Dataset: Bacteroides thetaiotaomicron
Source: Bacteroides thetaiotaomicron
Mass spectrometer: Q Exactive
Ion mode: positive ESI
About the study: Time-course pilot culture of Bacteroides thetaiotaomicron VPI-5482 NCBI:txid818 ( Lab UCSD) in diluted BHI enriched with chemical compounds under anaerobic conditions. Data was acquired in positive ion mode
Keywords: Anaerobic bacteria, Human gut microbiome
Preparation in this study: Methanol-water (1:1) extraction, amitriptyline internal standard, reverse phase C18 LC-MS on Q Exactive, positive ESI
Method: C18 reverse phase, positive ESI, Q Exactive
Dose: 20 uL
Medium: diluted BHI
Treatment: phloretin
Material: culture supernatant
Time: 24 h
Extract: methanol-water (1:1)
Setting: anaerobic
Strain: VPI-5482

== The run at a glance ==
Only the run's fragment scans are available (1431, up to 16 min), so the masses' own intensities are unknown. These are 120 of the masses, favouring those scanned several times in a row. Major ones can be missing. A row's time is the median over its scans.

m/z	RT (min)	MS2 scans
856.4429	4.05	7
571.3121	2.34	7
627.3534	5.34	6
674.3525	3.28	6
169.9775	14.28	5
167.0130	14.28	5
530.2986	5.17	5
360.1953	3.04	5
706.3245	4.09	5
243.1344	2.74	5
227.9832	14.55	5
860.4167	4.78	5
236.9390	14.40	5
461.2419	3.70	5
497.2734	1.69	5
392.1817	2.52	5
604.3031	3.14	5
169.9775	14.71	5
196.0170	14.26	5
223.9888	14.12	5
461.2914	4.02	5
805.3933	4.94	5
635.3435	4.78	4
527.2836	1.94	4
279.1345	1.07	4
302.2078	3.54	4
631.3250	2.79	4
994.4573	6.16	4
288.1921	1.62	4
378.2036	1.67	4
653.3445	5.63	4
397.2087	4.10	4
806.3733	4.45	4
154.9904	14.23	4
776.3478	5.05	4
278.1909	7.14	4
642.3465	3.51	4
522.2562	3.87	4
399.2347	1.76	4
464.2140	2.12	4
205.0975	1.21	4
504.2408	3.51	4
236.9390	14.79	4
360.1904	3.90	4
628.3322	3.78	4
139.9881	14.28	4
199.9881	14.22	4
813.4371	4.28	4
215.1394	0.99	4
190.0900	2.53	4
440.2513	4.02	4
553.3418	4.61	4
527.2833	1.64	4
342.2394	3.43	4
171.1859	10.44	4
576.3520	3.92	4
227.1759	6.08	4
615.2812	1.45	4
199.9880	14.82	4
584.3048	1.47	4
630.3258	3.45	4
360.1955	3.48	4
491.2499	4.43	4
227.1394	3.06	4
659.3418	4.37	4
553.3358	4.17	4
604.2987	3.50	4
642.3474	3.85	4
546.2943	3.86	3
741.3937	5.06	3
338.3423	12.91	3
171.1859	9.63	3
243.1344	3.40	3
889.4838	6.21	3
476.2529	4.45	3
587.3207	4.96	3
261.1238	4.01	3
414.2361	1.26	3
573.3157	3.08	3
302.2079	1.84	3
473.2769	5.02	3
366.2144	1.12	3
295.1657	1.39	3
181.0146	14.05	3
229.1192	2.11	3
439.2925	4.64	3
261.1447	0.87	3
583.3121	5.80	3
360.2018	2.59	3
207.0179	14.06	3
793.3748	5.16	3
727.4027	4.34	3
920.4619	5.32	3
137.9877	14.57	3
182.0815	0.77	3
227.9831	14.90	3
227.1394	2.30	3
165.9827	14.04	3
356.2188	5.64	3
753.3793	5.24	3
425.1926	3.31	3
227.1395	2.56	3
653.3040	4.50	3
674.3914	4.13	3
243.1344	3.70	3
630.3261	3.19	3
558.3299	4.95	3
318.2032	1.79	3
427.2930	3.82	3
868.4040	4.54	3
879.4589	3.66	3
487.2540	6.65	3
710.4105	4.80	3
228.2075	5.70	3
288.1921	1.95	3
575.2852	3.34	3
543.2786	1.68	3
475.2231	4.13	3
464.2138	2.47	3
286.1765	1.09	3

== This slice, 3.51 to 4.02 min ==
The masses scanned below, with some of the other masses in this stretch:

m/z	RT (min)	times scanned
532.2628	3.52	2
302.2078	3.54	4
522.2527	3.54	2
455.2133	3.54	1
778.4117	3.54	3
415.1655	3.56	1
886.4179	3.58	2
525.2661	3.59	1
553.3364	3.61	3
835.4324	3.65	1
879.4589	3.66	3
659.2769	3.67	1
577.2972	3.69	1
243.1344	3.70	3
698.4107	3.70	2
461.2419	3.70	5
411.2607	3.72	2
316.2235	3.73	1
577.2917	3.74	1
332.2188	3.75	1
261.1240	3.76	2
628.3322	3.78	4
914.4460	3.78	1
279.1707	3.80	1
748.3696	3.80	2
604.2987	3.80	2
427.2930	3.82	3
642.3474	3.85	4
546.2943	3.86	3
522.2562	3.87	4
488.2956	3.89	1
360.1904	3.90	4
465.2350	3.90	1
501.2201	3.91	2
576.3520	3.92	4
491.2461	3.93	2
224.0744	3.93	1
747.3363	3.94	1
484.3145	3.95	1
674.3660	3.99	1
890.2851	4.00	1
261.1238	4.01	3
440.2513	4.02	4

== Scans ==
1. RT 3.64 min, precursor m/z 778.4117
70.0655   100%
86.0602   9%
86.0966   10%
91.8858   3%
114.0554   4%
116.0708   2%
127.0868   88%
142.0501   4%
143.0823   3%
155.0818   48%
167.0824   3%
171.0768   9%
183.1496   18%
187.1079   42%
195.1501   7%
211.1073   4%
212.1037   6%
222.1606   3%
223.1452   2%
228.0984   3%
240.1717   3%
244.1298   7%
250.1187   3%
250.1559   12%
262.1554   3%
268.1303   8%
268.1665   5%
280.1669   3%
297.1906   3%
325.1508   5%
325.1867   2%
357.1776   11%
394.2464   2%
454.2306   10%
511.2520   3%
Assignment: Peaks explained: 155.0818 C7H11N2O2+, 127.0868 C6H11N2O+, 70.0655 C4H8N+. Likely formula C35H55N9O11 ([M+H]+, ion C35H56N9O11+). Class: Polypeptides.
Possible structures for C35H55N9O11 [M+H]+ (probability):
CC(C)CC(NC(=O)C1CCCN1C(=O)CN)C(=O)NCC(=O)N1CCCC1C(=O)N1CC(O)CC1C(=O)NCC(=O)N1CCCC1C(=O)NC(C)C(=O)O (in silico) 11%
something else 89%

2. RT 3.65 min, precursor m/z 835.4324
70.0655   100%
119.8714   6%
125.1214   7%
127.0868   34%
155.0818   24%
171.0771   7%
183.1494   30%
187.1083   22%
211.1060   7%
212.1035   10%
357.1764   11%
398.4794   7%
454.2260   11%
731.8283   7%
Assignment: Assigned product ions: 212.1035 C9H14N3O3+, 187.1083 C8H15N2O3+, 183.1494 C10H19N2O+, 155.0818 C7H11N2O2+, 127.0868 C6H11N2O+, 70.0655 C4H8N+. Likely formula C37H58N10O12 ([M+H]+, ion C37H59N10O12+).

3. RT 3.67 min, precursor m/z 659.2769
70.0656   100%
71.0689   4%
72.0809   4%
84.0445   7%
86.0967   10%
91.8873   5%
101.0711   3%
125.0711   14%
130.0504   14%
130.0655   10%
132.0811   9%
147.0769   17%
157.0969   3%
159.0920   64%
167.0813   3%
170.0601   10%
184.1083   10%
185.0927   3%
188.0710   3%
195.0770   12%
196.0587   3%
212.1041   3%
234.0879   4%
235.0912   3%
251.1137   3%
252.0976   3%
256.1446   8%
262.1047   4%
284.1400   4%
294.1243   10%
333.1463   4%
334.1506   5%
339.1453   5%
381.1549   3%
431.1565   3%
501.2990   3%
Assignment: Fragment formulas: 159.0920 C10H11N2+, 147.0769 C5H11N2O3+, 70.0656 C4H8N+. Likely NC(=O)CCC(NC(=O)C(CC(=O)O)NC(=O)C(Cc1c[nH]c2ccccc12)NC(=O)C1CCCN1C(=O)C(N)CC(N)=O)C(=O)O or a close isomer (C29H38N8O10, [M+H]+). Class: Polypeptides.

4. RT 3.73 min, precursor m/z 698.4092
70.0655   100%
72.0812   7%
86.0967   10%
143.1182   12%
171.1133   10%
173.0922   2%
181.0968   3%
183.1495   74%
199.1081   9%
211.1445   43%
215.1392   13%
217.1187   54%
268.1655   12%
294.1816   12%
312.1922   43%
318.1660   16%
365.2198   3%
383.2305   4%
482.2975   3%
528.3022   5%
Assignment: Likely formula C32H55N7O10 ([M+H]+, ion C32H56N7O10+).

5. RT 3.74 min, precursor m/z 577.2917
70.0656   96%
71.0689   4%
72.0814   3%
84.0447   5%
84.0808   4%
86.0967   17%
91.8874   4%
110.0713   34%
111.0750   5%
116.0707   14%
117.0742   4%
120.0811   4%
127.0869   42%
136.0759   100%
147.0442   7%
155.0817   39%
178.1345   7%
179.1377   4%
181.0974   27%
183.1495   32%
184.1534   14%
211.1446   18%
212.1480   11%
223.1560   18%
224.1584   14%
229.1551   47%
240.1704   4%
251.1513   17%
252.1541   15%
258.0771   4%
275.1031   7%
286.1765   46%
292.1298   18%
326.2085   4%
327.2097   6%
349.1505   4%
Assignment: Fragments with one fitting formula: 155.0817 C7H11N2O2+, 136.0759 C8H10NO+, 127.0869 C6H11N2O+, 110.0713 C5H8N3+, 70.0656 C4H8N+. Often a marker: 136.0759 (tyrosine immonium), 110.0713 (histidine immonium), 70.0656 (proline immonium); isomers are possible.

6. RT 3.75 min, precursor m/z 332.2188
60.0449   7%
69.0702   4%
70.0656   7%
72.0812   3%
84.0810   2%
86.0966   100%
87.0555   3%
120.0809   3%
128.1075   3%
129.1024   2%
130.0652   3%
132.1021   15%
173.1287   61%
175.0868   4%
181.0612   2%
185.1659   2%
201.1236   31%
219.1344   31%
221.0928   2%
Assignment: Assigned ions: 219.1344 C9H19N2O4+, 201.1236 C9H17N2O3+, 173.1287 C8H17N2O2+, 86.0966 C5H12N+. Likely formula C15H29N3O5 ([M+H]+, ion C15H30N3O5+).
Possible structures for C15H29N3O5 [M+H]+ (probability):
Ile-Ser-Ile, CCC(C)C(N)C(=O)NC(CO)C(=O)NC(C(=O)O)C(C)CC 11%
Leu-Ser-Leu, CC(C)CC(N)C(=O)NC(CO)C(=O)NC(CC(C)C)C(=O)O 6%
Ile-Ser-Leu, CCC(C)C(N)C(=O)NC(CO)C(=O)NC(CC(C)C)C(=O)O 4%
Leu-Ser-Ile, CCC(C)C(NC(=O)C(CO)NC(=O)C(N)CC(C)C)C(=O)O 4%
something else 75%

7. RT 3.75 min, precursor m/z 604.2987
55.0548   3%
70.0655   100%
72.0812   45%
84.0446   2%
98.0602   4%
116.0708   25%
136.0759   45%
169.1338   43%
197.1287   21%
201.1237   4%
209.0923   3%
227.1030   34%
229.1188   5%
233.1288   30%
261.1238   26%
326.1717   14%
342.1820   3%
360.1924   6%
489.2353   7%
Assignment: Peaks explained: 136.0759 C8H10NO+, 72.0812 C4H10N+, 70.0655 C4H8N+. Likely beta-casochemotide-1, CC(C)C(NC(=O)C1CCCN1C(=O)C(N)Cc1ccc(O)cc1)C(=O)NC(CCC(=O)O)C(=O)N1CCCC1C(=O)O or a close isomer (C29H41N5O9, [M+H]+). Class: Polypeptides.

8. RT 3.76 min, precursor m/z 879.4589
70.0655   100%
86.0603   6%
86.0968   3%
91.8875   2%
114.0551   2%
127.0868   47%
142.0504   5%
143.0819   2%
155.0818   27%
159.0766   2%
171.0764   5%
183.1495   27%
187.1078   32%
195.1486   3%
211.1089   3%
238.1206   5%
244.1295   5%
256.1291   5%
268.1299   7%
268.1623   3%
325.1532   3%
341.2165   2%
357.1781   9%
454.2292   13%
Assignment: Fragment formulas: 187.1078 C8H15N2O3+, 127.0868 C6H11N2O+, 70.0655 C4H8N+. Ion formula probably C39H63N10O13+.

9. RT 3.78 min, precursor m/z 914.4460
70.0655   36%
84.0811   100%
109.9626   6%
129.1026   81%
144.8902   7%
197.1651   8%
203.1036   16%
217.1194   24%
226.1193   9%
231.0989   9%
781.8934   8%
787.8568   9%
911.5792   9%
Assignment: Fragments with one fitting formula: 129.1026 C6H13N2O+, 84.0811 C5H10N+, 70.0655 C4H8N+. Often a marker: 84.0811 (lysine or pipecolate immonium), 70.0655 (proline immonium); isomers are possible.

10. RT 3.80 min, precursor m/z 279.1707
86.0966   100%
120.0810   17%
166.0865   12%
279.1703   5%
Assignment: Assigned product ions: 166.0865 C9H12NO2+, 120.0810 C8H10N+, 86.0966 C5H12N+. Tentatively H-Leu-Phe-OH, CC(C)CC(N)C(=O)NC(Cc1ccccc1)C(=O)O or a related isomer (C15H22N2O3, [M+H]+). Class: Carboxylic acids and derivatives.

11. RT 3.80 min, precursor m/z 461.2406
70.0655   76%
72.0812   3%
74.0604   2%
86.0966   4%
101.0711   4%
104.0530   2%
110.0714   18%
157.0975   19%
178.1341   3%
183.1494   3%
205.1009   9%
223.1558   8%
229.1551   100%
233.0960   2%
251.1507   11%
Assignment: Ranked ion formulas (unconfirmed): C23H33N4O6+ 0.57. If right, neutral C23H32N4O6, [M+H]+. Assuming C23H33N4O6+: assigned ions: 251.1507 C12H19N4O2+, 229.1551 C11H21N2O3+, 205.1009 C16H13+, 157.0975 C7H13N2O2+, 110.0714 C5H8N3+, 70.0655 C4H8N+.

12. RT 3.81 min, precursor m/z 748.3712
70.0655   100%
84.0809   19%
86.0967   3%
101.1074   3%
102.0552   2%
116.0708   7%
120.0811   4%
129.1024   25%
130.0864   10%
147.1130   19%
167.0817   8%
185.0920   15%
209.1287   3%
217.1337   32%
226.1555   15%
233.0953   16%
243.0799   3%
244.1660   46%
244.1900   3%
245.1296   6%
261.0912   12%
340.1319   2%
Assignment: Fragments: 244.1660 C11H22N3O3+, 217.1337 C13H17N2O+, 70.0655 C4H8N+. Likely CSCCC(NC(=O)C(N)CCC(=O)O)C(=O)N1CCCC1C(=O)NC(Cc1ccccc1)C(=O)N1CCCC1C(=O)NC(CCCCN)C(=O)O or a close isomer (C35H53N7O9S, [M+H]+). Class: Polypeptides.

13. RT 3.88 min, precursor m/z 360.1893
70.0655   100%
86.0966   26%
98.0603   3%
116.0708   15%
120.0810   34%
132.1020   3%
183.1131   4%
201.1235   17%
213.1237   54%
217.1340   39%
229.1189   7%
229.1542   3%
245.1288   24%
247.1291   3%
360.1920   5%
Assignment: Fragments with one fitting formula: 120.0810 C8H10N+, 116.0708 C5H10NO2+, 86.0966 C5H12N+, 70.0655 C4H8N+. Often a marker: 120.0810 (phenylalanine immonium), 86.0966 (leucine or isoleucine immonium), 70.0655 (proline immonium); isomers are possible.

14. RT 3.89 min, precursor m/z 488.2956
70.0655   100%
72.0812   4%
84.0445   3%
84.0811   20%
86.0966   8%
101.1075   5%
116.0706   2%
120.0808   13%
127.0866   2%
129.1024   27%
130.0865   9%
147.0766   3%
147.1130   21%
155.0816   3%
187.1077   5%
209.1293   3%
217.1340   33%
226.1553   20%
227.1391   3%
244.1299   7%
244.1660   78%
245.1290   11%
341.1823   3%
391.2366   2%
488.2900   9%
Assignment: Ranked ion formulas (unconfirmed): C27H42N3O3S+ 0.09. Fragments with one fitting formula: 147.1130 C6H15N2O2+, 129.1024 C6H13N2O+, 120.0808 C8H10N+, 84.0811 C5H10N+, 70.0655 C4H8N+. Often a marker: 84.0811 (lysine or pipecolate immonium), 70.0655 (proline immonium); isomers are possible.

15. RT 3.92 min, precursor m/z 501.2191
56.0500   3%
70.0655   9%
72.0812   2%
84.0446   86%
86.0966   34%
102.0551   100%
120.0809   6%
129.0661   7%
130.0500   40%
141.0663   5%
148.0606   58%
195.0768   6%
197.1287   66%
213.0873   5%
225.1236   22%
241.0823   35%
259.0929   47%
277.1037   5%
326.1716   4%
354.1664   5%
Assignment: Peaks explained: 102.0551 C4H8NO2+, 84.0446 C4H6NO+. Likely formula C21H32N4O10 ([M+H]+, ion C21H33N4O10+).
Possible structures for C21H32N4O10 [M+H]+ (probability):
CC(C)CC(NC(=O)C1CCC(=O)N1)C(=O)NC(CCC(=O)O)C(=O)NC(CCC(=O)O)C(=O)O (in silico) 13%
CCC(C)C(NC(=O)C1CCC(=O)N1)C(=O)NC(CCC(=O)O)C(=O)NC(CCC(=O)O)C(=O)O (in silico) 5%
something else 82%

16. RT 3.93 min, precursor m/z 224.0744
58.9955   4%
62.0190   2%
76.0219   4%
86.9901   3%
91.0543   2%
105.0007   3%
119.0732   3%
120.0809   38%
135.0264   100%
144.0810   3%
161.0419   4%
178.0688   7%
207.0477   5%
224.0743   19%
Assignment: Assigned ions: 207.0477 C11H11O2S+, 178.0688 C10H12NS+, 161.0419 C10H9S+, 135.0264 C8H7S+, 120.0809 C8H10N+, 76.0219 C2H6NS+. [M+H]+ of C11H13NO2S; best candidate, uncertain: 2-benzyl-1,3-thiazolidine-4-carboxylic acid, O=C(O)C1CSC(Cc2ccccc2)N1. Class: Carboxylic acids and derivatives.
Possible structures for C11H13NO2S [M+H]+ (probability):
2-benzyl-1,3-thiazolidine-4-carboxylic acid, O=C(O)C1CSC(Cc2ccccc2)N1 68%
2-(4-methylphenyl)-1,3-thiazolidine-4-carboxylic acid, Cc1ccc(C2NC(C(=O)O)CS2)cc1 4%
something else 28%

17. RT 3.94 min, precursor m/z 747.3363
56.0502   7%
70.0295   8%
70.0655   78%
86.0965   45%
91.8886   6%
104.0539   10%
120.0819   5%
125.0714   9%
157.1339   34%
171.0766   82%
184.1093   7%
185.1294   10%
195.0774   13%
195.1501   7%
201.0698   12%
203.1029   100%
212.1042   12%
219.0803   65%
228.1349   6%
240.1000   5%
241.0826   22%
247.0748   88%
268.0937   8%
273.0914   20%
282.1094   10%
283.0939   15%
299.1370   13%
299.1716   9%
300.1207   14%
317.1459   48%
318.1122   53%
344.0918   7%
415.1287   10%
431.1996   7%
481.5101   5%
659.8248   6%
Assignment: Fragments with one fitting formula: 171.0766 C7H11N2O3+, 157.1339 C8H17N2O+, 125.0714 C6H9N2O+, 86.0965 C5H12N+, 70.0655 C4H8N+. Often a marker: 86.0965 (leucine or isoleucine immonium), 70.0655 (proline immonium); isomers are possible.

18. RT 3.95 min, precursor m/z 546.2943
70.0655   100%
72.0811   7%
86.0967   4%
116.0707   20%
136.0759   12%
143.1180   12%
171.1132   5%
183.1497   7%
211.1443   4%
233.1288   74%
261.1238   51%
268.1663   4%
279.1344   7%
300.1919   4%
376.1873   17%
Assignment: Peaks explained: 261.1238 C14H17N2O3+, 233.1288 C13H17N2O2+, 70.0655 C4H8N+. Tentatively CC(N)C(=O)NC(C(=O)N1CCCC1C(=O)NC(Cc1ccc(O)cc1)C(=O)N1CCCC1C(=O)O)C(C)C or a related isomer (C27H39N5O7, [M+H]+). Class: Polypeptides.

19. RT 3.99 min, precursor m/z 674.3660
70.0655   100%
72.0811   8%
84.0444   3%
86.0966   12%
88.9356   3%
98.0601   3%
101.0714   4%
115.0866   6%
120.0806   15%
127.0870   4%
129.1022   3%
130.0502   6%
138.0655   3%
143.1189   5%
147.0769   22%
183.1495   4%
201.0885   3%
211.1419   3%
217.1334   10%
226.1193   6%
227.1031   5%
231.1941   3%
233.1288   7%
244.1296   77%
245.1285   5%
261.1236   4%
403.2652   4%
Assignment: Ranked ion formulas (unconfirmed): C35H52N3O10+ 0.20. Fragments with one fitting formula: 147.0769 C5H11N2O3+, 120.0806 C8H10N+, 86.0966 C5H12N+, 72.0811 C4H10N+, 70.0655 C4H8N+. Often a marker: 70.0655 (proline immonium); isomers are possible.

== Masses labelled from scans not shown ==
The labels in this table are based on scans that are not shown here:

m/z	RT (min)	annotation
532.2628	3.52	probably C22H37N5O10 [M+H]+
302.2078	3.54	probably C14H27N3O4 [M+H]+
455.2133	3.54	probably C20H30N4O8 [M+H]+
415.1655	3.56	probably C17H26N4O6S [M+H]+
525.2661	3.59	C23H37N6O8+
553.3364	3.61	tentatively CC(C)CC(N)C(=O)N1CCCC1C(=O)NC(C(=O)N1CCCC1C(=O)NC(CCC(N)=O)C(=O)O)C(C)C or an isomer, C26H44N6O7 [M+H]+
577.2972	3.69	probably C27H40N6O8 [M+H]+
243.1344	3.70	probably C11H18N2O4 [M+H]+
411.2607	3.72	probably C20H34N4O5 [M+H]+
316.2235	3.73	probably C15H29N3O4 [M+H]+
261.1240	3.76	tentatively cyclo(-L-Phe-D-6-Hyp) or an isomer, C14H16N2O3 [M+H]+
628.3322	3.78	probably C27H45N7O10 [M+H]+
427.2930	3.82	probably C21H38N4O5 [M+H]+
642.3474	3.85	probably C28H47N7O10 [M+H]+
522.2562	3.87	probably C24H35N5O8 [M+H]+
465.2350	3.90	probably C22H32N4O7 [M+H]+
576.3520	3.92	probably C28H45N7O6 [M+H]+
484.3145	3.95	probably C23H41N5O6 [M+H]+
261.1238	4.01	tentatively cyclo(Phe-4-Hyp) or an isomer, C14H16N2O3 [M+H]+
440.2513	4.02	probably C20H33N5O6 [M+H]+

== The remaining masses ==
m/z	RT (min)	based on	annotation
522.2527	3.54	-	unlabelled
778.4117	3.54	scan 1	probably C35H55N9O11 [M+H]+
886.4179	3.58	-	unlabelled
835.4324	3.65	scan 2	probably C37H58N10O12 [M+H]+
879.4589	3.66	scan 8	tentatively C39H63N10O13+
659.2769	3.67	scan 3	likely NC(=O)CCC(NC(=O)C(CC(=O)O)NC(=O)C(Cc1c[nH]c2ccccc12)NC(=O)C1CCCN1C(=O)C(N)CC(N)=O)C(=O)O or an isomer, C29H38N8O10 [M+H]+
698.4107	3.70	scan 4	probably C32H55N7O10 [M+H]+
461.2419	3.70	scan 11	unlabelled
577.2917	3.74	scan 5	unlabelled
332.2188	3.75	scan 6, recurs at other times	probably C15H29N3O5 [M+H]+ (perhaps background, or a peak's tail)
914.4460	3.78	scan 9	unlabelled
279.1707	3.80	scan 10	tentatively H-Leu-Phe-OH or an isomer, C15H22N2O3 [M+H]+
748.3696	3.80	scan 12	likely CSCCC(NC(=O)C(N)CCC(=O)O)C(=O)N1CCCC1C(=O)NC(Cc1ccccc1)C(=O)N1CCCC1C(=O)NC(CCCCN)C(=O)O or an isomer, C35H53N7O9S [M+H]+
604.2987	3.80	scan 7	likely beta-casochemotide-1 or an isomer, C29H41N5O9 [M+H]+
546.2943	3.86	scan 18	tentatively CC(N)C(=O)NC(C(=O)N1CCCC1C(=O)NC(Cc1ccc(O)cc1)C(=O)N1CCCC1C(=O)O)C(C)C or an isomer, C27H39N5O7 [M+H]+
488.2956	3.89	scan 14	unlabelled
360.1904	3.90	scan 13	unlabelled
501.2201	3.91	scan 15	probably C21H32N4O10 [M+H]+
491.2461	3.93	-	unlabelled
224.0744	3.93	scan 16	tentatively 2-benzyl-1,3-thiazolidine-4-carboxylic acid, C11H13NO2S [M+H]+
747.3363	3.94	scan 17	unlabelled
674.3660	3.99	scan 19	unlabelled
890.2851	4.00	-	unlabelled